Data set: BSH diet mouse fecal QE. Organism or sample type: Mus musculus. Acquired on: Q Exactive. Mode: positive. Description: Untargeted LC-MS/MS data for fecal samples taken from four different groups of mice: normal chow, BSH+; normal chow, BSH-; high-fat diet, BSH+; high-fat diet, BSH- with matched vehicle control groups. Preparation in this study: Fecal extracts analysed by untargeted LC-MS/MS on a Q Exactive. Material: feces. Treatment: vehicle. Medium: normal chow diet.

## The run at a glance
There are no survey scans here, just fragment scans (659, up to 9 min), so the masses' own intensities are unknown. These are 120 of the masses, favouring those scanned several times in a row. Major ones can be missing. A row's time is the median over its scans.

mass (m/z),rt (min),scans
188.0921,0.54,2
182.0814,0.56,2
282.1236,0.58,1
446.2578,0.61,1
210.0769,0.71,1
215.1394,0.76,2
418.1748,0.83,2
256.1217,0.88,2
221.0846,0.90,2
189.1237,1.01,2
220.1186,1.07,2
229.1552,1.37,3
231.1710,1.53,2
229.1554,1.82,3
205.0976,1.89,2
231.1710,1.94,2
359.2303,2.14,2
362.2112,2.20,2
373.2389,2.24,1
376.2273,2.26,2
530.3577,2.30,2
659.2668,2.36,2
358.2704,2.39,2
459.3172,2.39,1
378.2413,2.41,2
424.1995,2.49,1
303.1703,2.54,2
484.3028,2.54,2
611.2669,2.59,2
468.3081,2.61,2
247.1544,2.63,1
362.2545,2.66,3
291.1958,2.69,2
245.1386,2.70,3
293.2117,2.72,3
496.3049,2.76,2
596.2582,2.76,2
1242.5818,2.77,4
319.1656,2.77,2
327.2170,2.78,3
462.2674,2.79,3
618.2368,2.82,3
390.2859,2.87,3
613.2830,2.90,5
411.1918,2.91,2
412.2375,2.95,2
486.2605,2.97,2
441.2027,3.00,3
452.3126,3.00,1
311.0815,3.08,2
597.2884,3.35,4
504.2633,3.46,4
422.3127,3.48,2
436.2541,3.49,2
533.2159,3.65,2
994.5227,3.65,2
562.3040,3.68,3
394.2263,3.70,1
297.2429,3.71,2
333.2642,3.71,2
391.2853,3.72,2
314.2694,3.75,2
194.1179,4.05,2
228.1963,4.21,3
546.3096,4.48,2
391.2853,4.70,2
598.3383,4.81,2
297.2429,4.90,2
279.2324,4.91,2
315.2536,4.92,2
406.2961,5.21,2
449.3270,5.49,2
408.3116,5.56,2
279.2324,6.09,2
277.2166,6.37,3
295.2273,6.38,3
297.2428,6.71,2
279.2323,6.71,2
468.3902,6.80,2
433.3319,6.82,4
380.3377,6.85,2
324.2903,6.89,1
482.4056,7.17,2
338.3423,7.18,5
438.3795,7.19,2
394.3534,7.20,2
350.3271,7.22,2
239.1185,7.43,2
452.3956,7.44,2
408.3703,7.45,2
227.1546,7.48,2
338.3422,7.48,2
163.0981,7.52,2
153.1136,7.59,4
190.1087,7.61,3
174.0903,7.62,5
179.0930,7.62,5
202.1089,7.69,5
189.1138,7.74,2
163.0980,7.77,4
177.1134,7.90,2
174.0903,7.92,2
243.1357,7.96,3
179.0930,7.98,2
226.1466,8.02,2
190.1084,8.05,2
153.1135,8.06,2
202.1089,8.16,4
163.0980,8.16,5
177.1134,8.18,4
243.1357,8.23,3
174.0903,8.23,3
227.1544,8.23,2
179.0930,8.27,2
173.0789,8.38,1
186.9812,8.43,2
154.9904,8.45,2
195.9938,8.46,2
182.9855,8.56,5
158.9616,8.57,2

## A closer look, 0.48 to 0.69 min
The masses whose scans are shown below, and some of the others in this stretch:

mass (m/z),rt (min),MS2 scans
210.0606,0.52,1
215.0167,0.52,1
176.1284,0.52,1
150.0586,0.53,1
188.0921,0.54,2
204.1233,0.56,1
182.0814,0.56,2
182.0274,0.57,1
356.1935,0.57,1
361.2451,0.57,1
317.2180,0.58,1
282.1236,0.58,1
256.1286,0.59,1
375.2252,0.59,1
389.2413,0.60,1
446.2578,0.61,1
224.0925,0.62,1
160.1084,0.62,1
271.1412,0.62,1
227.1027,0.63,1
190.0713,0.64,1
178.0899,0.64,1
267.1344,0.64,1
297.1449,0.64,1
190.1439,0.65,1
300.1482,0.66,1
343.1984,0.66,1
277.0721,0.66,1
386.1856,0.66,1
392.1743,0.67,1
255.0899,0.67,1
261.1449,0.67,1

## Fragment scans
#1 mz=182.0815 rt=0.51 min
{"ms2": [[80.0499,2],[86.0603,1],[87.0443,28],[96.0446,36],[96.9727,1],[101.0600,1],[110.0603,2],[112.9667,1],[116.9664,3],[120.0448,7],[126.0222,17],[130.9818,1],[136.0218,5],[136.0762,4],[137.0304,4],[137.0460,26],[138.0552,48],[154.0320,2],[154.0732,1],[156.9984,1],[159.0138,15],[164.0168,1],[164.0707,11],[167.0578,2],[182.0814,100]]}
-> Ion formula C9H12NO3+; adduct and structure open. Confidence 0.95.
Fragment ions: 87.0443 C4H7O2+ | 96.0446 C5H6NO+ | 120.0448 C7H6NO+ | 136.0762 C8H10NO+ | 138.0552 C7H8NO2+ | 164.0707 C9H10NO2+ | 182.0814 precursor

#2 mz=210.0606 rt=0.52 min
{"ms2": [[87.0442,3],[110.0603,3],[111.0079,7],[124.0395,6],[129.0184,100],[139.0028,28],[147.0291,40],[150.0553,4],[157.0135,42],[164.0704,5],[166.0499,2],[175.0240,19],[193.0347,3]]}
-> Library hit: Citric acid; C6H8O7; [M+NH4]+; OC(=O)C(O)(CC(=O)O)CC(=O)O. Stereochemistry is not determined. (Organic acids and derivatives > Carboxylic acids and derivatives).
Fragment ions: 111.0079 C5H3O3+ | 129.0184 C5H5O4+ | 147.0291 C5H7O5+ | 157.0135 C6H5O5+ | 175.0240 C6H7O6+ | 193.0347 C6H9O7+

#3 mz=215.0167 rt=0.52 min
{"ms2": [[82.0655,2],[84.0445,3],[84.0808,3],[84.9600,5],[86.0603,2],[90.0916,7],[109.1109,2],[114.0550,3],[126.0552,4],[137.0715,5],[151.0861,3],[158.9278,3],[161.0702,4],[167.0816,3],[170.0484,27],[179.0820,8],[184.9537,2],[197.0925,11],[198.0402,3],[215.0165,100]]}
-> Elutes with scan 2, and together they fit one molecule, C6H8O7, as [M+NH4]+ there and [M+Na]+ here. That would make the ion C6H8NaO7+.

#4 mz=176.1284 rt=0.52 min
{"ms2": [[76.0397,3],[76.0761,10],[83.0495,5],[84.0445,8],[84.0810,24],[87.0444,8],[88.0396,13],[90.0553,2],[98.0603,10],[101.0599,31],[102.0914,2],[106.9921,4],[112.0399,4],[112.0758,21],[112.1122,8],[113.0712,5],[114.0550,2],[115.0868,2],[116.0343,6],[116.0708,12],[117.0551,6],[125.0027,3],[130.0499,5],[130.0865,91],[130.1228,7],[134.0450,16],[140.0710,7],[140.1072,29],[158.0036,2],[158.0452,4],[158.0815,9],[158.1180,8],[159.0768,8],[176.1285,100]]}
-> Likely formula C8H17NO3 ([M+H]+, ion C8H18NO3+). Confidence 0.99.
Possible structures for C8H17NO3 [M+H]+ (probability): 0.26 5-(3-hydroxypropylamino)pentanoic acid, O=C(O)CCCCNCCCO | 0.74 not listed
Fragment ions: 76.0761 C3H10NO+ | 83.0495 C5H7O+ | 84.0445 C4H6NO+ | 84.0810 C5H10N+ | 87.0444 C4H7O2+ | 88.0396 C3H6NO2+ | 98.0603 C5H8NO+ | 101.0599 C5H9O2+ | 112.0758 C6H10NO+ | 112.1122 C7H14N+ | 116.0708 C5H10NO2+ | 117.0551 C5H9O3+ | 130.0865 C6H12NO2+ | 130.1228 C7H16NO+ | 140.1072 C8H14NO+ | 158.1180 C8H16NO2+ | 176.1285 precursor

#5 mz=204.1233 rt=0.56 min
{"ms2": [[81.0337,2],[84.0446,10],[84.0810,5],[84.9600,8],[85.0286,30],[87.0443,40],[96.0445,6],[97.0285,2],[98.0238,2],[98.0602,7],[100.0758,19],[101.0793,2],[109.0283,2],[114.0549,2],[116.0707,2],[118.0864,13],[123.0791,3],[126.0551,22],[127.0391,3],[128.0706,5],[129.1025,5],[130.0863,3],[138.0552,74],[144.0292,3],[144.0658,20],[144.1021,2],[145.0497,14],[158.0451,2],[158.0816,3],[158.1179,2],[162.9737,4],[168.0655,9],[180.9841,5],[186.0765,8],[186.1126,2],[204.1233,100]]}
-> Ion formula C9H18NO4+; adduct and structure open. Confidence 1.00.
Fragment ions: 84.0446 C4H6NO+ | 84.0810 C5H10N+ | 85.0286 C4H5O2+ | 87.0443 C4H7O2+ | 96.0445 C5H6NO+ | 98.0602 C5H8NO+ | 100.0758 C5H10NO+ | 118.0864 C5H12NO2+ | 126.0551 C6H8NO2+ | 128.0706 C6H10NO2+ | 138.0552 C7H8NO2+ | 144.0658 C6H10NO3+ | 145.0497 C6H9O4+ | 204.1233 precursor

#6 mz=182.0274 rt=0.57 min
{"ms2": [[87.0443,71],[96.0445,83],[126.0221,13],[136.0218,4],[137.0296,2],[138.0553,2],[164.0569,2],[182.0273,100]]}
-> Ion formula probably C8H8NO2S+. This spectrum alone may not be enough to confirm it.

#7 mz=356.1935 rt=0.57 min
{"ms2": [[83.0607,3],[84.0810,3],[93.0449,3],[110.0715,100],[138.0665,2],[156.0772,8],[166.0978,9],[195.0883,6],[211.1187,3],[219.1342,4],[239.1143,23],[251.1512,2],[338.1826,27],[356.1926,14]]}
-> Tentatively CC(C)C(NC(=O)C(NC(=O)C(N)Cc1cnc[nH]1)C(C)O)C(=O)O or a related isomer (C15H25N5O5, [M+H]+). Confidence 0.51. Likely class: Carboxylic acids and derivatives.
Possible structures for C15H25N5O5 [M+H]+ (probability): 0.30 CC(C)C(NC(=O)C(NC(=O)C(N)Cc1cnc[nH]1)C(C)O)C(=O)O | 0.70 not listed
Fragment ions: 110.0715 C5H8N3+ | 156.0772 C6H10N3O2+ | 166.0978 C8H12N3O+ | 195.0883 C8H11N4O2+ | 219.1342 C9H19N2O4+ | 239.1143 C10H15N4O3+ | 338.1826 C15H24N5O4+ | 356.1926 precursor

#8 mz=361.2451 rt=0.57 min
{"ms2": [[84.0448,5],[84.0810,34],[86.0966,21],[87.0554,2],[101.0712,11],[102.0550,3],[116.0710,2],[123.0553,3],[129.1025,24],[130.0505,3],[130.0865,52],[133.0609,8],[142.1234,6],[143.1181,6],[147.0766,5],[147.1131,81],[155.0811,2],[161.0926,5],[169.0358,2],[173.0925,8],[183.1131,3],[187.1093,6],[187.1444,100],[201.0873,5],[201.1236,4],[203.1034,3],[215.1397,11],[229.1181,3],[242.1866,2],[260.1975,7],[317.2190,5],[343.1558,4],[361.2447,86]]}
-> Likely formula C16H32N4O5 ([M+H]+, ion C16H33N4O5+). Confidence 0.97. Likely class: Polypeptides.
Possible structures for C16H32N4O5 [M+H]+ (probability): 0.18 threonylisoleucyllysine, CCC(C)C(NC(=O)C(N)C(C)O)C(=O)NC(CCCCN)C(=O)O | 0.05 threonylleucyllysine, CC(C)CC(NC(=O)C(N)C(C)O)C(=O)NC(CCCCN)C(=O)O | 0.77 not listed
Fragment ions: 84.0448 C4H6NO+ | 84.0810 C5H10N+ | 86.0966 C5H12N+ | 101.0712 C4H9N2O+ | 129.1025 C6H13N2O+ | 130.0865 C6H12NO2+ | 133.0609 C4H9N2O3+ | 142.1234 C8H16NO+ | 143.1181 C7H15N2O+ | 147.0766 C5H11N2O3+ | 147.1131 C6H15N2O2+ | 161.0926 C6H13N2O3+ | 173.0925 C7H13N2O3+ | 187.1444 C9H19N2O2+ | 201.0873 C8H13N2O4+ | 201.1236 C9H17N2O3+ | 215.1397 C10H19N2O3+ | 260.1975 C12H26N3O3+ | 317.2190 C14H29N4O4+ | 361.2447 precursor

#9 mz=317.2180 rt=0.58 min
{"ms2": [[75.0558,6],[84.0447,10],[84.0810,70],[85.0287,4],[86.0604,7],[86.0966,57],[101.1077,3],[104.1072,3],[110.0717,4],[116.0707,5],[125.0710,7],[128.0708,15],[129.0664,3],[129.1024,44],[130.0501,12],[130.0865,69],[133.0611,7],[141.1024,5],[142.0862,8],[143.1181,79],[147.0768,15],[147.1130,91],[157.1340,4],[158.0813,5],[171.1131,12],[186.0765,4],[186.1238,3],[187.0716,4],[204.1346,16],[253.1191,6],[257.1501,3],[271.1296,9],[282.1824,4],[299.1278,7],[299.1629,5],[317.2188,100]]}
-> Likely formula C14H28N4O4 ([M+H]+, ion C14H29N4O4+). Confidence 0.95. Likely class: Polypeptides.
Possible structures for C14H28N4O4 [M+H]+ (probability): 0.09 leucylglycyllysine, CC(C)CC(N)C(=O)NCC(=O)NC(CCCCN)C(=O)O | 0.07 isoleucylglycyllysine, CCC(C)C(N)C(=O)NCC(=O)NC(CCCCN)C(=O)O | 0.04 glycylisoleucyllysine, CCC(C)C(NC(=O)CN)C(=O)NC(CCCCN)C(=O)O | 0.80 not listed
Fragment ions: 75.0558 C2H7N2O+ | 84.0447 C4H6NO+ | 84.0810 C5H10N+ | 85.0287 C4H5O2+ | 86.0604 C4H8NO+ | 86.0966 C5H12N+ | 110.0717 C5H8N3+ | 116.0707 C5H10NO2+ | 125.0710 C6H9N2O+ | 128.0708 C6H10NO2+ | 129.1024 C6H13N2O+ | 130.0501 C5H8NO3+ | 130.0865 C6H12NO2+ | 133.0611 C4H9N2O3+ | 141.1024 C7H13N2O+ | 142.0862 C7H12NO2+ | 143.1181 C7H15N2O+ | 147.0768 C5H11N2O3+ | 147.1130 C6H15N2O2+ | 158.0813 C7H12NO3+ | 171.1131 C8H15N2O2+ | 204.1346 C8H18N3O3+ | 282.1824 C14H24N3O3+ | 317.2188 precursor

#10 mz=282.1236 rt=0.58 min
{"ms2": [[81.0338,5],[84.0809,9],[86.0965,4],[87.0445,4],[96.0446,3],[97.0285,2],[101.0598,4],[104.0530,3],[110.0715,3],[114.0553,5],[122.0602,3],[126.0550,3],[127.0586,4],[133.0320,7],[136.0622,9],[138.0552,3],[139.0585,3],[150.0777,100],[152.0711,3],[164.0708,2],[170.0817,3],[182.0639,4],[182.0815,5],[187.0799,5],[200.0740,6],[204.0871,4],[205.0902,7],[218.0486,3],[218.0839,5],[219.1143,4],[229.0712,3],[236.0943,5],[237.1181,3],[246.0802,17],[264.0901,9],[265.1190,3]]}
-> Small ions: 150.0777 C6H8N5+, 136.0622 C5H6N5+, 114.0553 C5H8NO2+, 84.0809 C5H10N+.

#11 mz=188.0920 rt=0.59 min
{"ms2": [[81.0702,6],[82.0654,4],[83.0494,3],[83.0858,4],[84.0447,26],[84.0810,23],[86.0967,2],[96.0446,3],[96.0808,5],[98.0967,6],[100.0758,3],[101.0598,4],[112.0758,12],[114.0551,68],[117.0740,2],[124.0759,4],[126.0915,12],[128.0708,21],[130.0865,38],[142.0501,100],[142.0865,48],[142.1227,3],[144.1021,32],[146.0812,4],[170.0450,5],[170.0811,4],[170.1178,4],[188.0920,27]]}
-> Likely formula C8H13NO4 ([M+H]+, ion C8H14NO4+). Confidence 0.79.
Fragment ions: 81.0702 C6H9+ | 82.0654 C5H8N+ | 84.0447 C4H6NO+ | 84.0810 C5H10N+ | 96.0808 C6H10N+ | 98.0967 C6H12N+ | 112.0758 C6H10NO+ | 114.0551 C5H8NO2+ | 124.0759 C7H10NO+ | 126.0915 C7H12NO+ | 128.0708 C6H10NO2+ | 130.0865 C6H12NO2+ | 142.0501 C6H8NO3+ | 142.0865 C7H12NO2+ | 144.1021 C7H14NO2+ | 146.0812 C6H12NO3+ | 170.0811 C8H12NO3+ | 188.0920 precursor

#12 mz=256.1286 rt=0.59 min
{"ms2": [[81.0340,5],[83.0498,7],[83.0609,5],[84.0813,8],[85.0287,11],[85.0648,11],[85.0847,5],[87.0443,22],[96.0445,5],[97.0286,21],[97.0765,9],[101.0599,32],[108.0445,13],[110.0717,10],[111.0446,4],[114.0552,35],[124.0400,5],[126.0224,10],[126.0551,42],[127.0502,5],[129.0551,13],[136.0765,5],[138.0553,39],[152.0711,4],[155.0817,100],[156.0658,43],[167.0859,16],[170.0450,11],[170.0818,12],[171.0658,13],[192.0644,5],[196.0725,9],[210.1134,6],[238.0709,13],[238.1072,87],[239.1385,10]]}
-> Ion formula probably C11H18N3O4+. This scan alone may not settle the call. Confidence 0.77.
Fragment ions: 81.0340 C5H5O+ | 83.0498 C5H7O+ | 83.0609 C4H7N2+ | 84.0813 C5H10N+ | 85.0287 C4H5O2+ | 85.0648 C5H9O+ | 87.0443 C4H7O2+ | 96.0445 C5H6NO+ | 97.0286 C5H5O2+ | 97.0765 C5H9N2+ | 101.0599 C5H9O2+ | 108.0445 C6H6NO+ | 110.0717 C5H8N3+ | 111.0446 C6H7O2+ | 114.0552 C5H8NO2+ | 124.0400 C6H6NO2+ | 126.0551 C6H8NO2+ | 127.0502 C5H7N2O2+ | 129.0551 C6H9O3+ | 136.0765 C8H10NO+ | 138.0553 C7H8NO2+ | 152.0711 C8H10NO2+ | 155.0817 C7H11N2O2+ | 156.0658 C7H10NO3+ | 170.0450 C7H8NO4+ | 170.0818 C8H12NO3+ | 171.0658 C8H11O4+ | 196.0725 C8H10N3O3+

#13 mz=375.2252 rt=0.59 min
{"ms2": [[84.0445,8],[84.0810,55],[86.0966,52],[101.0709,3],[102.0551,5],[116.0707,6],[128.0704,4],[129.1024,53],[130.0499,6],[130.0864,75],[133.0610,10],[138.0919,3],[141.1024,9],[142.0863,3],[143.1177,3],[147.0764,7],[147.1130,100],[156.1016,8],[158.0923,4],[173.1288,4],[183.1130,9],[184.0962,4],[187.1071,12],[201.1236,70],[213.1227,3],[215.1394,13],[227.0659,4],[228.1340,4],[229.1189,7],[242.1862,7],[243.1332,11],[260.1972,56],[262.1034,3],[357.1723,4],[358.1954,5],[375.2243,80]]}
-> Tentatively aspartylisoleucyllysine, CCC(C)C(NC(=O)C(N)CC(=O)O)C(=O)NC(CCCCN)C(=O)O or a related isomer (C16H30N4O6, [M+H]+). Confidence 0.52. Likely class: Polypeptides.
Possible structures for C16H30N4O6 [M+H]+ (probability): 0.06 aspartylisoleucyllysine, CCC(C)C(NC(=O)C(N)CC(=O)O)C(=O)NC(CCCCN)C(=O)O | 0.04 aspartylleucyllysine, CC(C)CC(NC(=O)C(N)CC(=O)O)C(=O)NC(CCCCN)C(=O)O | 0.90 not listed
Fragment ions: 84.0445 C4H6NO+ | 84.0810 C5H10N+ | 86.0966 C5H12N+ | 102.0551 C4H8NO2+ | 116.0707 C5H10NO2+ | 129.1024 C6H13N2O+ | 130.0499 C5H8NO3+ | 130.0864 C6H12NO2+ | 133.0610 C4H9N2O3+ | 141.1024 C7H13N2O+ | 147.0764 C5H11N2O3+ | 147.1130 C6H15N2O2+ | 156.1016 C8H14NO2+ | 183.1130 C9H15N2O2+ | 184.0962 C9H14NO3+ | 187.1071 C8H15N2O3+ | 201.1236 C9H17N2O3+ | 215.1394 C10H19N2O3+ | 229.1189 C10H17N2O4+ | 242.1862 C12H24N3O2+ | 260.1972 C12H26N3O3+ | 375.2243 precursor

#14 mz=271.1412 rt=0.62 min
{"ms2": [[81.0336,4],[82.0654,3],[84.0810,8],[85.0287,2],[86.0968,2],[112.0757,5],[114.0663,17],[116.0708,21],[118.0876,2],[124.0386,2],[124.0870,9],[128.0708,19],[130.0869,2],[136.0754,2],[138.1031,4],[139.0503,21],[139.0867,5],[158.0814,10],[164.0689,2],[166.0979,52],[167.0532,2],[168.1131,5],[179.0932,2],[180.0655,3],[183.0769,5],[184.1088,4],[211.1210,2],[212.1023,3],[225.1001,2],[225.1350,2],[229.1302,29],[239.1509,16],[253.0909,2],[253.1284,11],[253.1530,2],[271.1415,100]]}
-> Likely formula C11H18N4O4 ([M+H]+, ion C11H19N4O4+). Confidence 0.94. Likely class: Carboxylic acids and derivatives.
Possible structures for C11H18N4O4 [M+H]+ (probability): 0.17 CC(=O)NC(CCCN=C1NC(=O)C(C)N1)C(=O)O (in silico) | 0.83 not listed
Fragment ions: 81.0336 C5H5O+ | 82.0654 C5H8N+ | 84.0810 C5H10N+ | 85.0287 C4H5O2+ | 86.0968 C5H12N+ | 112.0757 C6H10NO+ | 114.0663 C4H8N3O+ | 116.0708 C5H10NO2+ | 124.0870 C6H10N3+ | 128.0708 C6H10NO2+ | 130.0869 C6H12NO2+ | 138.1031 C7H12N3+ | 139.0503 C6H7N2O2+ | 139.0867 C7H11N2O+ | 158.0814 C7H12NO3+ | 166.0979 C8H12N3O+ | 168.1131 C8H14N3O+ | 179.0932 C8H11N4O+ | 180.0655 C9H10NO3+ | 183.0769 C8H11N2O3+ | 184.1088 C8H14N3O2+ | 225.1350 C10H17N4O2+ | 229.1302 C9H17N4O3+ | 271.1415 precursor

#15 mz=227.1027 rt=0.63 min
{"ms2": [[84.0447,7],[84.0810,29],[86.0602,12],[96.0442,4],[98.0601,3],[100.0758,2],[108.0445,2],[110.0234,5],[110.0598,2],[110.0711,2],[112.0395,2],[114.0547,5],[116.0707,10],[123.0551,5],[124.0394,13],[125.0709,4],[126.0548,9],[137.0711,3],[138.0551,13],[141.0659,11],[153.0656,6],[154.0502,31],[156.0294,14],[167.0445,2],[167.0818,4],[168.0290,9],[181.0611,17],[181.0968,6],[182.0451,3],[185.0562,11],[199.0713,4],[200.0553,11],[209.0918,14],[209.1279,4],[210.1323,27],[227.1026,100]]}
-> Ion formula probably C10H15N2O4+. Confidence 0.82.
Fragment ions: 84.0447 C4H6NO+ | 84.0810 C5H10N+ | 86.0602 C4H8NO+ | 96.0442 C5H6NO+ | 98.0601 C5H8NO+ | 100.0758 C5H10NO+ | 108.0445 C6H6NO+ | 110.0234 C5H4NO2+ | 110.0598 C6H8NO+ | 112.0395 C5H6NO2+ | 114.0547 C5H8NO2+ | 116.0707 C5H10NO2+ | 123.0551 C6H7N2O+ | 124.0394 C6H6NO2+ | 125.0709 C6H9N2O+ | 126.0548 C6H8NO2+ | 137.0711 C7H9N2O+ | 138.0551 C7H8NO2+ | 141.0659 C6H9N2O2+ | 153.0656 C7H9N2O2+ | 154.0502 C7H8NO3+ | 156.0294 C6H6NO4+ | 167.0445 C7H7N2O3+ | 167.0818 C8H11N2O2+ | 168.0290 C7H6NO4+ | 181.0611 C8H9N2O3+ | 181.0968 C9H13N2O2+ | 182.0451 C8H8NO4+ | 185.0562 C7H9N2O4+ | 199.0713 C8H11N2O4+ | 209.0918 C10H13N2O3+ | 227.1026 precursor

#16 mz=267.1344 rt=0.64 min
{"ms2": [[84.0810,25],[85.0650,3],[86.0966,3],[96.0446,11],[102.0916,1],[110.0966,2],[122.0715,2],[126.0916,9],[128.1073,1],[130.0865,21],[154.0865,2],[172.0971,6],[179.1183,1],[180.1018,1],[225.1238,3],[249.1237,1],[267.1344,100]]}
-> Likely formula C13H18N2O4 ([M+H]+, ion C13H19N2O4+). Confidence 0.71. Likely class: Carboxylic acids and derivatives.
Possible structures for C13H18N2O4 [M+H]+ (probability): 0.12 CC(=O)NC(CCCCn1ccc(=O)cc1)C(=O)O (in silico) | 0.03 CC(=O)NC(CCCC[n+]1cccc(O)c1)C(=O)[O-] (in silico) | 0.85 not listed
Fragment ions: 84.0810 C5H10N+ | 85.0650 C5H9O+ | 86.0966 C5H12N+ | 96.0446 C5H6NO+ | 102.0916 C5H12NO+ | 110.0966 C7H12N+ | 126.0916 C7H12NO+ | 128.1073 C7H14NO+ | 130.0865 C6H12NO2+ | 154.0865 C8H12NO2+ | 172.0971 C8H14NO3+ | 179.1183 C10H15N2O+ | 225.1238 C11H17N2O3+ | 267.1344 precursor

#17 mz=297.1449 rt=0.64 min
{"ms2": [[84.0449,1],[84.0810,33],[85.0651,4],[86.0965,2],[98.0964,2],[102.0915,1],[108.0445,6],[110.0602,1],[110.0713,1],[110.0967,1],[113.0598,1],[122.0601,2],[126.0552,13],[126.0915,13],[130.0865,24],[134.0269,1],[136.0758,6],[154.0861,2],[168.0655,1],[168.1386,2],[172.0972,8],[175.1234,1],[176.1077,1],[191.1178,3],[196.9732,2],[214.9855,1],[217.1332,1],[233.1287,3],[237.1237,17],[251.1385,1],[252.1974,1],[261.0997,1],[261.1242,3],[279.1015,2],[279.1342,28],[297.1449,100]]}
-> Ion formula C14H21N2O5+; adduct and structure open. Confidence 1.00. Likely class: Carboxylic acids and derivatives.
Possible structures (probability): 0.10 CC(=O)NC(CCCC[n+]1ccc(CO)c(O)c1)C(=O)O as [M]+ | 0.08 CC(=O)NC(CCCC[n+]1cc(O)cc(CO)c1)C(=O)O as [M]+ | 0.07 CC(=O)NC(CCCC[n+]1cc([O-])ccc1CO)C(=O)O as [M]+ | 0.75 not listed
Fragment ions: 84.0810 C5H10N+ | 85.0651 C5H9O+ | 86.0965 C5H12N+ | 98.0964 C6H12N+ | 102.0915 C5H12NO+ | 108.0445 C6H6NO+ | 122.0601 C7H8NO+ | 126.0552 C6H8NO2+ | 126.0915 C7H12NO+ | 130.0865 C6H12NO2+ | 136.0758 C8H10NO+ | 154.0861 C8H12NO2+ | 168.1386 C10H18NO+ | 172.0972 C8H14NO3+ | 191.1178 C11H15N2O+ | 233.1287 C13H17N2O2+ | 237.1237 C12H17N2O3+ | 261.1242 C14H17N2O3+ | 279.1342 C14H19N2O4+ | 297.1449 precursor

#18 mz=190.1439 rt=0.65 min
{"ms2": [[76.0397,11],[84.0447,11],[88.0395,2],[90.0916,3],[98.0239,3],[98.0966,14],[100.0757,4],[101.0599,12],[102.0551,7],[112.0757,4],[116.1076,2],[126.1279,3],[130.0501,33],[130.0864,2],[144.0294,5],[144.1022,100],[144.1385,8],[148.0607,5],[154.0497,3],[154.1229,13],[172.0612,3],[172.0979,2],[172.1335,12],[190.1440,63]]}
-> Likely formula C9H19NO3 ([M+H]+, ion C9H20NO3+). Confidence 0.94.
Possible structures for C9H19NO3 [M+H]+ (probability): 0.05 CC(C)CC(NC(C)CO)C(=O)O | 0.05 2-(2-hydroxypropylamino)-4-methylpentanoic acid, CC(C)CC(NCC(C)O)C(=O)O | 0.90 not listed
Fragment ions: 76.0397 C2H6NO2+ | 84.0447 C4H6NO+ | 98.0966 C6H12N+ | 100.0757 C5H10NO+ | 101.0599 C5H9O2+ | 102.0551 C4H8NO2+ | 112.0757 C6H10NO+ | 144.1022 C7H14NO2+ | 144.1385 C8H18NO+ | 154.1229 C9H16NO+ | 172.1335 C9H18NO2+ | 190.1440 precursor

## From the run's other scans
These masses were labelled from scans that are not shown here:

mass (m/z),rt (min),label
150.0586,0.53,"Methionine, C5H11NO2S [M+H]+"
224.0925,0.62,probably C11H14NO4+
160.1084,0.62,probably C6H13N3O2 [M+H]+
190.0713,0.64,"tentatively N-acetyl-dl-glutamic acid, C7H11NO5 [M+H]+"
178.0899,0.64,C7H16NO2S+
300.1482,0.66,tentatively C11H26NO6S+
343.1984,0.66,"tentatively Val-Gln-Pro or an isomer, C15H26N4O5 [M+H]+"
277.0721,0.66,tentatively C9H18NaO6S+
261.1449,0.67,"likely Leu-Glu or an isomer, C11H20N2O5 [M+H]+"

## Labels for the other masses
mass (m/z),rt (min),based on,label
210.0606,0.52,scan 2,"putatively Citric acid, C6H8O7 [M+NH4]+"
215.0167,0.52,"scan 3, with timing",probably [M+Na]+ of the molecule that gives 210.0606 (putatively Citric acid)
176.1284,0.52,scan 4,probably C8H17NO3 [M+H]+
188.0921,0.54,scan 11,probably C8H13NO4 [M+H]+
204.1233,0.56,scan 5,C9H18NO4+
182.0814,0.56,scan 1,C9H12NO3+
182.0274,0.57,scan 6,tentatively C8H8NO2S+
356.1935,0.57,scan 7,"tentatively CC(C)C(NC(=O)C(NC(=O)C(N)Cc1cnc[nH]1)C(C)O)C(=O)O or an isomer, C15H25N5O5 [M+H]+"
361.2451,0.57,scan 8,probably C16H32N4O5 [M+H]+
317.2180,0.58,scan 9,probably C14H28N4O4 [M+H]+
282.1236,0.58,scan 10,not assigned
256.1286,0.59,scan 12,tentatively C11H18N3O4+
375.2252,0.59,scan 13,"tentatively aspartylisoleucyllysine or an isomer, C16H30N4O6 [M+H]+"
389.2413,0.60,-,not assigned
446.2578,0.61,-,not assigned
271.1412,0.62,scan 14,probably C11H18N4O4 [M+H]+
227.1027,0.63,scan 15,tentatively C10H15N2O4+
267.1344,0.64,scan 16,probably C13H18N2O4 [M+H]+
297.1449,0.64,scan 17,C14H21N2O5+
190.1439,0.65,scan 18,probably C9H19NO3 [M+H]+
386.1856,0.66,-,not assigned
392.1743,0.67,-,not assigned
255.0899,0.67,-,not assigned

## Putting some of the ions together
- At 0.52 min, 2 masses probably come from one molecule, putatively Citric acid (C6H8O7): 210.0606 [M+NH4]+ and 215.0167 [M+Na]+.